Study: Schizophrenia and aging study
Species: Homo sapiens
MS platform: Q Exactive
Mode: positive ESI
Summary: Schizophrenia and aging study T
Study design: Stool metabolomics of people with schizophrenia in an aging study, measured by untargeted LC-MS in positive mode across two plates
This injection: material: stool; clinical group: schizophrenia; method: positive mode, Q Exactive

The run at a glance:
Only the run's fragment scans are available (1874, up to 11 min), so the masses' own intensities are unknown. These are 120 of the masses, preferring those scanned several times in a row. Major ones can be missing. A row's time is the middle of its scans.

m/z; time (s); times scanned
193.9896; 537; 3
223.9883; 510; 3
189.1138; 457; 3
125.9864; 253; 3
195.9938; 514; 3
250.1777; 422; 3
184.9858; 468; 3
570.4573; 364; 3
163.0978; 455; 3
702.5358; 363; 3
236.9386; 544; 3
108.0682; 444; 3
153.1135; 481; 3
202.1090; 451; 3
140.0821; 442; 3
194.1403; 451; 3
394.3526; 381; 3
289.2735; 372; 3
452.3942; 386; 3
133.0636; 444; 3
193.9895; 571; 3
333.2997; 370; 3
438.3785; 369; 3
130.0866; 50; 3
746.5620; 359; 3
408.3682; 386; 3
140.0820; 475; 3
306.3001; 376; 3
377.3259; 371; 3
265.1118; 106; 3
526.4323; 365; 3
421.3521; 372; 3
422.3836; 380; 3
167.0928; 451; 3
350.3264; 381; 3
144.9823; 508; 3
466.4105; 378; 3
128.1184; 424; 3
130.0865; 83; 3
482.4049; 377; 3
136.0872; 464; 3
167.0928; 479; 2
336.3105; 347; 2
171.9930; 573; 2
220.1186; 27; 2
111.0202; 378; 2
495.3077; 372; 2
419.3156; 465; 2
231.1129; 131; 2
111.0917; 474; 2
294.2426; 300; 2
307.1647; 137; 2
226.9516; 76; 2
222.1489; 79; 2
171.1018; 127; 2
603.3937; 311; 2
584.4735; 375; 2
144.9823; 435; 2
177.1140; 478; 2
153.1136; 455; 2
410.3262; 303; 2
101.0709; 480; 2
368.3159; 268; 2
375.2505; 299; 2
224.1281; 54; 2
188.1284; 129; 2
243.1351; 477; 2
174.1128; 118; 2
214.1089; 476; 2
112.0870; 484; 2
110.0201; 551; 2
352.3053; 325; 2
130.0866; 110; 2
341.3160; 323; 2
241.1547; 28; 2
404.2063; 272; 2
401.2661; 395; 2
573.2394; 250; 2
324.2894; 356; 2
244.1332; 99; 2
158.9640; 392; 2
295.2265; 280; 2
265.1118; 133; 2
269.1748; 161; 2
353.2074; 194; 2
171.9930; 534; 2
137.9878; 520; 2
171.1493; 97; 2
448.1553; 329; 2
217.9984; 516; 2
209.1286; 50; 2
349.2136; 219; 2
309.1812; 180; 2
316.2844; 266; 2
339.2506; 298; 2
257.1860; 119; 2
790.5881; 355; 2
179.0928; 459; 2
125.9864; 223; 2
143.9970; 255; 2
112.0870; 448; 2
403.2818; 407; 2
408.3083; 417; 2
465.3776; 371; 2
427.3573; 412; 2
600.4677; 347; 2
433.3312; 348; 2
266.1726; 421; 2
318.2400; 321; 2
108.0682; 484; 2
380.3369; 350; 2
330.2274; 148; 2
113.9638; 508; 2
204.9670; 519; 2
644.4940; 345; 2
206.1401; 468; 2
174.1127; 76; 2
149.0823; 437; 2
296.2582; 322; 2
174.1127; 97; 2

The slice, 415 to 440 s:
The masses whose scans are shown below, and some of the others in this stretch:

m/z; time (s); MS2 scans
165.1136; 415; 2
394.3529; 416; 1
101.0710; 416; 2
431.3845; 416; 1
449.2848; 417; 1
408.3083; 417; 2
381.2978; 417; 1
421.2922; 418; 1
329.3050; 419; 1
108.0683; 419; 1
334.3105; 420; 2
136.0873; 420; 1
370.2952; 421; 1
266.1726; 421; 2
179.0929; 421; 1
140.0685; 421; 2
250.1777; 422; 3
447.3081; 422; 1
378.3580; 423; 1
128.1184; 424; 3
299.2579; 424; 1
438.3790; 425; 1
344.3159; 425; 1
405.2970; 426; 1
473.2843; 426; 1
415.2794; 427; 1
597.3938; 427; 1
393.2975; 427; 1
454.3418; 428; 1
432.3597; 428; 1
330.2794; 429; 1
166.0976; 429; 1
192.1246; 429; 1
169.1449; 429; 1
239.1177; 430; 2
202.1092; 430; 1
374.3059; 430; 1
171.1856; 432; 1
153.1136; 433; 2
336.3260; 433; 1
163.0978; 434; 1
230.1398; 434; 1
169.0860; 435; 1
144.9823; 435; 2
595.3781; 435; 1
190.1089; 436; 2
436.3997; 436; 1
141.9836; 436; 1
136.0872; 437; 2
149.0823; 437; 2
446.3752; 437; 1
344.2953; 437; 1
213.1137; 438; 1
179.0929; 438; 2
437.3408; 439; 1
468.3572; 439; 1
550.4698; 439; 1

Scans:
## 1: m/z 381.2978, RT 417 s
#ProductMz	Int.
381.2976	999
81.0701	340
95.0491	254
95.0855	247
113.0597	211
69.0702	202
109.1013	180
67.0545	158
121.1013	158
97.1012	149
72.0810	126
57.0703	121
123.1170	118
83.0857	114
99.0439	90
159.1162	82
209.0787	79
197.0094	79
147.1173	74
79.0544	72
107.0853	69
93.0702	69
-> Best ion formula, uncertain: C21H42NaO4+. This ion alone may not settle the call. (p = 0.75).
Fragment ions:
  57.0703 = C4H9+
  67.0545 = C5H7+
  69.0702 = C5H9+
  79.0544 = C6H7+
  81.0701 = C6H9+
  83.0857 = C6H11+
  93.0702 = C7H9+
  95.0491 = C6H7O+
  95.0855 = C7H11+
  97.1012 = C7H13+
  99.0439 = C5H7O2+
  107.0853 = C8H11+
  109.1013 = C8H13+
  113.0597 = C6H9O2+
  121.1013 = C9H13+
  123.1170 = C9H15+
  147.1173 = C11H15+
  159.1162 = C12H15+
  381.2976 = precursor

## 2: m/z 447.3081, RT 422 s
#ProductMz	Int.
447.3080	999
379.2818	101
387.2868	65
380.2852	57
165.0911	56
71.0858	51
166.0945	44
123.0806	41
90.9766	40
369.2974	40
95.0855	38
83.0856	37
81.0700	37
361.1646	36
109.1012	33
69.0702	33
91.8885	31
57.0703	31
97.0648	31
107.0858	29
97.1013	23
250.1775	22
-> Best ion formula, uncertain: C25H44NaO5+. (p = 0.51).
Fragment ions:
  57.0703 = C4H9+
  69.0702 = C5H9+
  71.0858 = C5H11+
  81.0700 = C6H9+
  83.0856 = C6H11+
  95.0855 = C7H11+
  97.0648 = C6H9O+
  97.1013 = C7H13+
  107.0858 = C8H11+
  109.1012 = C8H13+
  123.0806 = C8H11O+
  165.0911 = C10H13O2+
  379.2818 = C21H40NaO4+ loss of C4H4O
  387.2868 = C23H40NaO3+ loss of C2H4O2
  447.3080 = precursor

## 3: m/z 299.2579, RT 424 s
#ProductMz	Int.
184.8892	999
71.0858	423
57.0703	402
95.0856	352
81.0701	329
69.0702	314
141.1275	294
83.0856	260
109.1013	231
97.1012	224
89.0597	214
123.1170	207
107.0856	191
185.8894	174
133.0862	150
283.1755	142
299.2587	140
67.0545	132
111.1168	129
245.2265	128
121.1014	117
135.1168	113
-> Composition C18H35O3+; not identified further. (p = 1.00).
Fragment ions:
  57.0703 = C4H9+
  67.0545 = C5H7+
  69.0702 = C5H9+
  71.0858 = C5H11+
  81.0701 = C6H9+
  83.0856 = C6H11+
  95.0856 = C7H11+
  97.1012 = C7H13+
  107.0856 = C8H11+
  109.1013 = C8H13+
  111.1168 = C8H15+
  121.1014 = C9H13+
  123.1170 = C9H15+
  135.1168 = C10H15+
  141.1275 = C9H17O+
  245.2265 = C18H29+ loss of 3 H2O
  299.2587 = precursor

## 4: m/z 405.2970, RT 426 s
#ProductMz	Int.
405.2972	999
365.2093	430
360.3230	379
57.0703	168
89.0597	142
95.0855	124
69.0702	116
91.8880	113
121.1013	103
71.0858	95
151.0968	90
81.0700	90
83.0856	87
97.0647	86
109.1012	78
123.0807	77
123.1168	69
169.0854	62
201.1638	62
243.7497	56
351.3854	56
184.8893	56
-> Best ion formula, uncertain: C23H42NaO4+. This ion alone may not settle the call. (p = 0.80).
Fragment ions:
  57.0703 = C4H9+
  69.0702 = C5H9+
  71.0858 = C5H11+
  81.0700 = C6H9+
  83.0856 = C6H11+
  95.0855 = C7H11+
  97.0647 = C6H9O+
  109.1012 = C8H13+
  121.1013 = C9H13+
  123.0807 = C8H11O+
  123.1168 = C9H15+
  151.0968 = C6H15O4+
  169.0854 = C9H13O3+
  201.1638 = C15H21+
  405.2972 = precursor

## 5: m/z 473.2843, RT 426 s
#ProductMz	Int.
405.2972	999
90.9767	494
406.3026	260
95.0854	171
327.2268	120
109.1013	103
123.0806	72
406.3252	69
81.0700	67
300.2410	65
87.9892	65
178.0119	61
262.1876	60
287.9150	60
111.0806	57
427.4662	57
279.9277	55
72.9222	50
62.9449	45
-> Mass differences fit C6H10O4 to 327.2268. Small ions: 123.0806 C8H11O+, 111.0806 C7H11O+, 109.1013 C8H13+, 95.0854 C7H11+, 81.0700 C6H9+. Formula: undetermined. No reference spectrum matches.

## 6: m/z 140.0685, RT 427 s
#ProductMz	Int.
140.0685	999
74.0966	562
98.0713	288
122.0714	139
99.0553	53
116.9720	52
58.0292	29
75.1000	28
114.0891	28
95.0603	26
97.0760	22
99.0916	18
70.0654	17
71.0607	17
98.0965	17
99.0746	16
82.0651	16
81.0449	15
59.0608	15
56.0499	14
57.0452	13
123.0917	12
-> Small ions: 99.0553 C4H7N2O+, 98.0713 C4H8N3+, 58.0292 C2H4NO+. Formula: undetermined. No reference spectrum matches.

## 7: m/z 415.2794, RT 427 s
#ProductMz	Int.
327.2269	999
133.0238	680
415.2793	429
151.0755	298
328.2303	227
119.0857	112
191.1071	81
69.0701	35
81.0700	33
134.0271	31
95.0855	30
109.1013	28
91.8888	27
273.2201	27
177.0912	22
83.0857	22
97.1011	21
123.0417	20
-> Small ions: 151.0755 C9H11O2+, 119.0857 C9H11+. Formula: undetermined. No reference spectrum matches.

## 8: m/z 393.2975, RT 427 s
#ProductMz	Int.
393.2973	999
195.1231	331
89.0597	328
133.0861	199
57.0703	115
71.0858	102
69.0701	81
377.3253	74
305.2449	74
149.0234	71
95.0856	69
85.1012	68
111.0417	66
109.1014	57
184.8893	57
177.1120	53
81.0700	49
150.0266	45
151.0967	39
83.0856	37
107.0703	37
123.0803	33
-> Best ion formula, uncertain: C22H42NaO4+. (p = 0.80).
Fragment ions:
  57.0703 = C4H9+
  69.0701 = C5H9+
  71.0858 = C5H11+
  81.0700 = C6H9+
  83.0856 = C6H11+
  85.1012 = C6H13+
  95.0856 = C7H11+
  107.0703 = C4H11O3+
  109.1014 = C8H13+
  111.0417 = C4H8NaO2+
  123.0803 = C8H11O+
  151.0967 = C6H15O4+
  305.2449 = C18H34NaO2+ loss of C4H8O2
  393.2973 = precursor

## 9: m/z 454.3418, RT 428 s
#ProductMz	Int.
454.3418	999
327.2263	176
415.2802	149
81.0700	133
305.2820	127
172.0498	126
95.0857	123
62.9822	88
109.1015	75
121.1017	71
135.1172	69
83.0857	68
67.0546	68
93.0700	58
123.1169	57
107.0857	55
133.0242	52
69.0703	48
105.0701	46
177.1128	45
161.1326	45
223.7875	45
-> Small ions: 161.1326 C12H17+, 135.1172 C10H15+, 123.1169 C9H15+, 121.1017 C9H13+, 109.1015 C8H13+, 107.0857 C8H11+, 105.0701 C8H9+, 95.0857 C7H11+, 93.0700 C7H9+, 83.0857 C6H11+, 81.0700 C6H9+, 69.0703 C5H9+, 67.0546 C5H7+. Formula: undetermined. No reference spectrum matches.

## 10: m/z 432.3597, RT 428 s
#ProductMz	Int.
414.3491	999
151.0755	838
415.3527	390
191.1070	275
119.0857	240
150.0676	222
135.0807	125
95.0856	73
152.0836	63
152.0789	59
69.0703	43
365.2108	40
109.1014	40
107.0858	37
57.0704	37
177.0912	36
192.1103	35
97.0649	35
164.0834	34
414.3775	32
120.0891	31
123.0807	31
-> Mass differences fit H2O to 414.3491. Small ions: 151.0755 C9H11O2+, 135.0807 C9H11O+, 119.0857 C9H11+, 95.0856 C7H11+. Formula: undetermined. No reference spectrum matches.

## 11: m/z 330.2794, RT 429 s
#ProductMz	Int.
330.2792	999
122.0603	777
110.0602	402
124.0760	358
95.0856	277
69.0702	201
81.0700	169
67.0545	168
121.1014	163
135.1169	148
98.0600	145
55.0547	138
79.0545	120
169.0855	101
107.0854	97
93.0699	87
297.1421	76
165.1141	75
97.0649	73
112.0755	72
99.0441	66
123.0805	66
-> Best ion formula, uncertain: C22H36NO+. (p = 0.78).
Fragment ions:
  55.0547 = C4H7+
  67.0545 = C5H7+
  69.0702 = C5H9+
  79.0545 = C6H7+
  81.0700 = C6H9+
  93.0699 = C7H9+
  95.0856 = C7H11+
  97.0649 = C6H9O+
  98.0600 = C5H8NO+
  107.0854 = C8H11+
  110.0602 = C6H8NO+
  112.0755 = C6H10NO+
  121.1014 = C9H13+
  122.0603 = C7H8NO+
  123.0805 = C8H11O+
  124.0760 = C7H10NO+
  135.1169 = C10H15+
  330.2792 = precursor

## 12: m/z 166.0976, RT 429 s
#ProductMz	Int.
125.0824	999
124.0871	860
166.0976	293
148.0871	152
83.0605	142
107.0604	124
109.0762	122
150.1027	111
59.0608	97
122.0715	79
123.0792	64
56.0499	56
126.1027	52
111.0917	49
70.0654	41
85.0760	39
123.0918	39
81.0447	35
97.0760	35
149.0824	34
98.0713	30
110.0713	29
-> Likely formula C8H11N3O ([M+H]+, ion C8H12N3O+). (p = 0.87).
Candidates for C8H11N3O [M+H]+, with the chance of each:
  N-(2,5-dimethylpyrimidin-4-yl)acetamide, CC(=O)Nc1nc(C)ncc1C (in silico) 0.09
  CC(=O)Nc1cnc(C)nc1C (in silico) 0.04
  CC(=O)Nc1nc(C)cnc1C (in silico) 0.04
  none of these 0.83
Fragment ions:
  56.0499 = C3H6N+
  59.0608 = C2H7N2+
  70.0654 = C4H8N+ loss of C4H4N2O
  83.0605 = C4H7N2+ loss of C4H5NO
  107.0604 = C6H7N2+ loss of C2H5NO
  109.0762 = C6H9N2+ loss of C2H3NO
  111.0917 = C6H11N2+ loss of C2HNO
  122.0715 = C6H8N3+ loss of C2H4O
  124.0871 = C6H10N3+ loss of C2H2O
  148.0871 = C8H10N3+ loss of H2O
  166.0976 = precursor

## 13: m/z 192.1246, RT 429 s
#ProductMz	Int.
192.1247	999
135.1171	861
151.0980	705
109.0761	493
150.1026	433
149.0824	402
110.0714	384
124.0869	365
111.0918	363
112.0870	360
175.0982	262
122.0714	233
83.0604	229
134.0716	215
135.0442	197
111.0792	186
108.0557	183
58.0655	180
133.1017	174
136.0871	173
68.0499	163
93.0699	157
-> Best ion formula, uncertain: C9H14N5+. (p = 0.88).
Fragment ions:
  58.0655 = C3H8N+
  68.0499 = C4H6N+
  83.0604 = C4H7N2+
  108.0557 = C5H6N3+ loss of C4H8N2
  109.0761 = C6H9N2+ loss of C3H5N3
  110.0714 = C5H8N3+ loss of C4H6N2
  111.0918 = C6H11N2+ loss of C3H3N3
  112.0870 = C5H10N3+ loss of C4H4N2
  122.0714 = C6H8N3+ loss of C3H6N2
  124.0869 = C6H10N3+ loss of C3H4N2
  134.0716 = C7H8N3+ loss of C2H6N2
  136.0871 = C7H10N3+ loss of C2H4N2
  149.0824 = C7H9N4+ loss of C2H5N
  150.1026 = C8H12N3+ loss of CH2N2
  151.0980 = C7H11N4+ loss of C2H3N
  175.0982 = C9H11N4+ loss of NH3
  192.1247 = precursor

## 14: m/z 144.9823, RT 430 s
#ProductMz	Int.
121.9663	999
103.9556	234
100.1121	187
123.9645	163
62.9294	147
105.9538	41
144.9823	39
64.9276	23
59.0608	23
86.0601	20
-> Likely inorganic or metal-containing ion. (p = 0.80)

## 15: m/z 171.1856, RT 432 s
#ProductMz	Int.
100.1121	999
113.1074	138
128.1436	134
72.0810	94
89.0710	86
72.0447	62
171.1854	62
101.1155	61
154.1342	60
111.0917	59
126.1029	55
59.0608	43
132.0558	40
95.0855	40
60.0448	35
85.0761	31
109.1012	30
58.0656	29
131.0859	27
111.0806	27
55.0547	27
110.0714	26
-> Likely formula C10H22N2 ([M+H]+, ion C10H23N2+). (p = 0.88).
Fragment ions:
  59.0608 = C2H7N2+
  72.0810 = C4H10N+ loss of C6H13N
  100.1121 = C6H14N+ loss of C4H9N
  113.1074 = C6H13N2+ loss of C4H10
  128.1436 = C8H18N+ loss of C2H5N
  171.1854 = precursor

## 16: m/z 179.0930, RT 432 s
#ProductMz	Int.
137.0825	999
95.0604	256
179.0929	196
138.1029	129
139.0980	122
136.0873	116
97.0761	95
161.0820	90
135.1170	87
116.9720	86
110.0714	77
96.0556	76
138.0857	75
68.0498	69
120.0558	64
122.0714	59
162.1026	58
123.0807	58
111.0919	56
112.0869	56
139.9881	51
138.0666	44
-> Likely formula C8H10N4O ([M+H]+, ion C8H11N4O+). (p = 0.84).
Fragment ions:
  68.0498 = C4H6N+
  95.0604 = C5H7N2+ loss of C3H4N2O
  96.0556 = C4H6N3+ loss of C4H5NO
  97.0761 = C5H9N2+ loss of C3H2N2O
  110.0714 = C5H8N3+ loss of C3H3NO
  111.0919 = C6H11N2+ loss of C2N2O
  112.0869 = C5H10N3+ loss of C3HNO
  120.0558 = C6H6N3+ loss of C2H5NO
  122.0714 = C6H8N3+ loss of C2H3NO
  136.0873 = C7H10N3+ loss of HNCO
  137.0825 = C6H9N4+ loss of C2H2O
  138.0666 = C6H8N3O+ loss of C2H3N
  161.0820 = C8H9N4+ loss of H2O
  179.0929 = precursor

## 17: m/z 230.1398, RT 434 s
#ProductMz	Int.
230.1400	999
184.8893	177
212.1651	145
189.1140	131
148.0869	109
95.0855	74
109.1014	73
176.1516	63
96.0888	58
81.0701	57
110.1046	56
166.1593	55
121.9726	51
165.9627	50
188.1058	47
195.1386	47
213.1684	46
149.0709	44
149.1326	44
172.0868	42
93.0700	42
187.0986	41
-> Best ion formula, uncertain: C12H16N5+. This spectrum alone may not be enough to confirm it.

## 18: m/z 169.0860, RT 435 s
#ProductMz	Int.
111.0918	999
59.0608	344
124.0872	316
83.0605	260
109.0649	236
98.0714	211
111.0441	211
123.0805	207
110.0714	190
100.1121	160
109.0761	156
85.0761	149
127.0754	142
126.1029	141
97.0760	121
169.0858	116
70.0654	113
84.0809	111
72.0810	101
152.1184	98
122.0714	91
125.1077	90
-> Mass differences fit C2H2O to 127.0754, CH2O2 to 123.0805, C2H4O2 to 109.0649. Small ions: 127.0754 C7H11O2+, 124.0872 C6H10N3+, 123.0805 C8H11O+, 122.0714 C6H8N3+, 111.0918 C6H11N2+, 111.0441 C6H7O2+, 110.0714 C5H8N3+, 109.0761 C6H9N2+, 109.0649 C7H9O+, 98.0714 C4H8N3+, 97.0760 C5H9N2+, 59.0608 C2H7N2+. Formula: undetermined. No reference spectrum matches.

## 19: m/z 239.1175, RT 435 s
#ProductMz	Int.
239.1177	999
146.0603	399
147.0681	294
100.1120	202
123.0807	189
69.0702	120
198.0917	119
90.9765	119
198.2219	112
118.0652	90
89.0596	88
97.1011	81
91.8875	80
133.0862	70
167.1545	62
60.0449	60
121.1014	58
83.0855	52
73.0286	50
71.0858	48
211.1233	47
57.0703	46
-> Likely formula C15H14N2O ([M+H]+, ion C15H15N2O+). This scan alone may not settle the call. (p = 0.70).
Fragment ions:
  57.0703 = C4H9+
  60.0449 = C2H6NO+
  69.0702 = C5H9+
  118.0652 = C8H8N+
  123.0807 = C8H11O+
  146.0603 = C9H8NO+ loss of C6H7N
  147.0681 = C9H9NO+•
  198.0917 = C13H12NO+ loss of C2H3N
  211.1233 = C14H15N2+ loss of CO
  239.1177 = precursor

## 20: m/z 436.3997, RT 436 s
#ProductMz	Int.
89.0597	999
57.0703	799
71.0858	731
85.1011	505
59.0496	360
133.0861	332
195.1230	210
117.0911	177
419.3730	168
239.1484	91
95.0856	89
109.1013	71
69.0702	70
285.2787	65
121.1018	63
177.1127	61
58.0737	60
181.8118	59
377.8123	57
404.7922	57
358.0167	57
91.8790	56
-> Tentatively CCCCCCCCCCCCOCC(C)OCC(C)OCC(C)OCC(C)O or a related isomer (C24H50O5, [M+NH4]+). (p = 0.53). Likely class: Organooxygen compounds.
Fragment ions:
  57.0703 = C4H9+
  59.0496 = C3H7O+
  69.0702 = C5H9+
  71.0858 = C5H11+
  85.1011 = C6H13+
  95.0856 = C7H11+
  109.1013 = C8H13+
  117.0911 = C6H13O2+
  121.1018 = C9H13+
  195.1230 = C8H19O5+
  419.3730 = C24H51O5+ loss of NH3

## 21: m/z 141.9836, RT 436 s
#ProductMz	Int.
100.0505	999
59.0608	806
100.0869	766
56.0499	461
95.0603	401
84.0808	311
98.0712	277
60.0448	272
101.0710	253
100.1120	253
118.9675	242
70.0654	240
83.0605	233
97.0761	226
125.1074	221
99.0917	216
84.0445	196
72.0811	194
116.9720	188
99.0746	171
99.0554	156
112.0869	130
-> Formula: undetermined. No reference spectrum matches.

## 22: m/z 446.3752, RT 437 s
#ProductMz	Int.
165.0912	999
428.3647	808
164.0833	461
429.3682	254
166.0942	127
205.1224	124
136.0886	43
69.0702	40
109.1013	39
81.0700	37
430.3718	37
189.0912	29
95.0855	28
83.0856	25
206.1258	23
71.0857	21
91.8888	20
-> Mass differences fit H2O to 428.3647. Tentative formulas, best first: C27H48N3O2+, score 0.57. Top candidate: [M+H]+ of C27H47N3O2. Under C27H48N3O2+: fragment formulas: 428.3647 C27H46N3O+, 205.1224 C13H17O2+, 165.0912 C10H13O2+. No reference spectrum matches.

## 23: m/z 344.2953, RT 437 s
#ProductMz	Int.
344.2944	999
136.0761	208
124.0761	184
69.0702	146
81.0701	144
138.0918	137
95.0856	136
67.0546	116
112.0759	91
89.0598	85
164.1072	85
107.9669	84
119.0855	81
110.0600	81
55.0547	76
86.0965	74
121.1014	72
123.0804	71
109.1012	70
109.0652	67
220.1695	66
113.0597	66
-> Best ion formula, uncertain: C23H38NO+. This scan alone may not settle the call. (p = 0.71).
Candidates for C23H37NO [M+H]+, with the chance of each:
  CC(C)C1CCC2C3C(C)CC4N(C)C(=O)C=CC4(C)C3CCC12C 0.12
  CCCCC1(C)CC2NC(=O)C=CC2(C)C2CCC3(C)CCCC3C21 0.07
  CCCC1(C)CC2N(C)C(=O)C=CC2(C)C2CCC3(C)CCCC3C21 0.05
  CCCC1CCC2C3C(C)CC4N(C)C(=O)C=CC4(C)C3CCC12C 0.05
  CC(C)CC1(C)CC2NC(=O)C=CC2(C)C2CCC3(C)CCCC3C21 0.04
  none of these 0.67
Fragment ions:
  55.0547 = C4H7+
  67.0546 = C5H7+
  69.0702 = C5H9+
  81.0701 = C6H9+
  86.0965 = C5H12N+
  95.0856 = C7H11+
  109.0652 = C7H9O+
  109.1012 = C8H13+
  110.0600 = C6H8NO+
  112.0759 = C6H10NO+
  119.0855 = C9H11+
  121.1014 = C9H13+
  123.0804 = C8H11O+
  124.0761 = C7H10NO+
  136.0761 = C8H10NO+
  138.0918 = C8H12NO+
  164.1072 = C10H14NO+
  220.1695 = C14H22NO+
  344.2944 = precursor

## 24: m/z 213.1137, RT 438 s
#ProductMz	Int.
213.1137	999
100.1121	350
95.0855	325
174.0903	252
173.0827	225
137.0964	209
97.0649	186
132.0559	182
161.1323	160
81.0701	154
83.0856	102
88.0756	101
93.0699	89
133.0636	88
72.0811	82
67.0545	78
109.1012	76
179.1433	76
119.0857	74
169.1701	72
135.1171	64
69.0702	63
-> Small ions: 173.0827 C9H9N4+, 137.0964 C9H13O+, 135.1171 C10H15+, 132.0559 C7H6N3+, 119.0857 C9H11+, 109.1012 C8H13+, 100.1121 C6H14N+, 97.0649 C6H9O+, 95.0855 C7H11+, 93.0699 C7H9+, 83.0856 C6H11+, 81.0701 C6H9+, 72.0811 C4H10N+, 69.0702 C5H9+, 67.0545 C5H7+. Formula: undetermined. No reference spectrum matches.

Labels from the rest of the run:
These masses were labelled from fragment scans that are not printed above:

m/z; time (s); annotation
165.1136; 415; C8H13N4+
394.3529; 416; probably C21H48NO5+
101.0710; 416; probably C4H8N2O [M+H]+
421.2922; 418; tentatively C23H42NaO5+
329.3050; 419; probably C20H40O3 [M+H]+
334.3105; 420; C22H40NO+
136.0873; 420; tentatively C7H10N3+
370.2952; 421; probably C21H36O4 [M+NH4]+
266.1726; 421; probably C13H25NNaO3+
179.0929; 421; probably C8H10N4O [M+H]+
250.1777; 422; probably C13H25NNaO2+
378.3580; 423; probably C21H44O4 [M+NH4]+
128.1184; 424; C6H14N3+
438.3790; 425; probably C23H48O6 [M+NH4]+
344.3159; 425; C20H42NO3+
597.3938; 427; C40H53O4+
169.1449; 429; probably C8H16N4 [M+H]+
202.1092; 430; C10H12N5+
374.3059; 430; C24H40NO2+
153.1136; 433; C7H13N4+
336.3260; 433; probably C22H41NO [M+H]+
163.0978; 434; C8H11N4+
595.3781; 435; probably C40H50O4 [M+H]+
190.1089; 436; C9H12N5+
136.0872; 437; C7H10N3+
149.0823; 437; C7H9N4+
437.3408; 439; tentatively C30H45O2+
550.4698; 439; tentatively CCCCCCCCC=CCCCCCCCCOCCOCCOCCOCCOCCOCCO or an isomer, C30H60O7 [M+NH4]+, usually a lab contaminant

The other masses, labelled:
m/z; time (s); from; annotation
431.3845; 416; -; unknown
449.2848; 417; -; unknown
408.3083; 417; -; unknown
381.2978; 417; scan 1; tentatively C21H42NaO4+
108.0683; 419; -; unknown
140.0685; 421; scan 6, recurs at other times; unknown (perhaps background, or a peak's tail)
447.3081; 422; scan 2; tentatively C25H44NaO5+
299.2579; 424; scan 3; C18H35O3+
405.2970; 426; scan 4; tentatively C23H42NaO4+
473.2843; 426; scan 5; unknown
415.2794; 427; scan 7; unknown
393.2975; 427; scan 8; tentatively C22H42NaO4+
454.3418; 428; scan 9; unknown
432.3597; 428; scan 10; unknown
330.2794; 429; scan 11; tentatively C22H36NO+
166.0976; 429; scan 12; probably C8H11N3O [M+H]+
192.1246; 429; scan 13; tentatively C9H14N5+
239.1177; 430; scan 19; probably C15H14N2O [M+H]+
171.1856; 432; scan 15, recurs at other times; probably C10H22N2 [M+H]+ (perhaps background, or a peak's tail)
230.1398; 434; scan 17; tentatively C12H16N5+
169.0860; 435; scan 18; unknown
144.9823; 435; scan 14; probably an inorganic or metal-containing ion
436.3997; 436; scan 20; tentatively CCCCCCCCCCCCOCC(C)OCC(C)OCC(C)OCC(C)O or an isomer, C24H50O5 [M+NH4]+, usually a lab contaminant
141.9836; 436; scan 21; unknown
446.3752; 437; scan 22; unknown
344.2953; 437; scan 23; tentatively C23H38NO+
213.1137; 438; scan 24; unknown
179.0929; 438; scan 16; probably C8H10N4O [M+H]+
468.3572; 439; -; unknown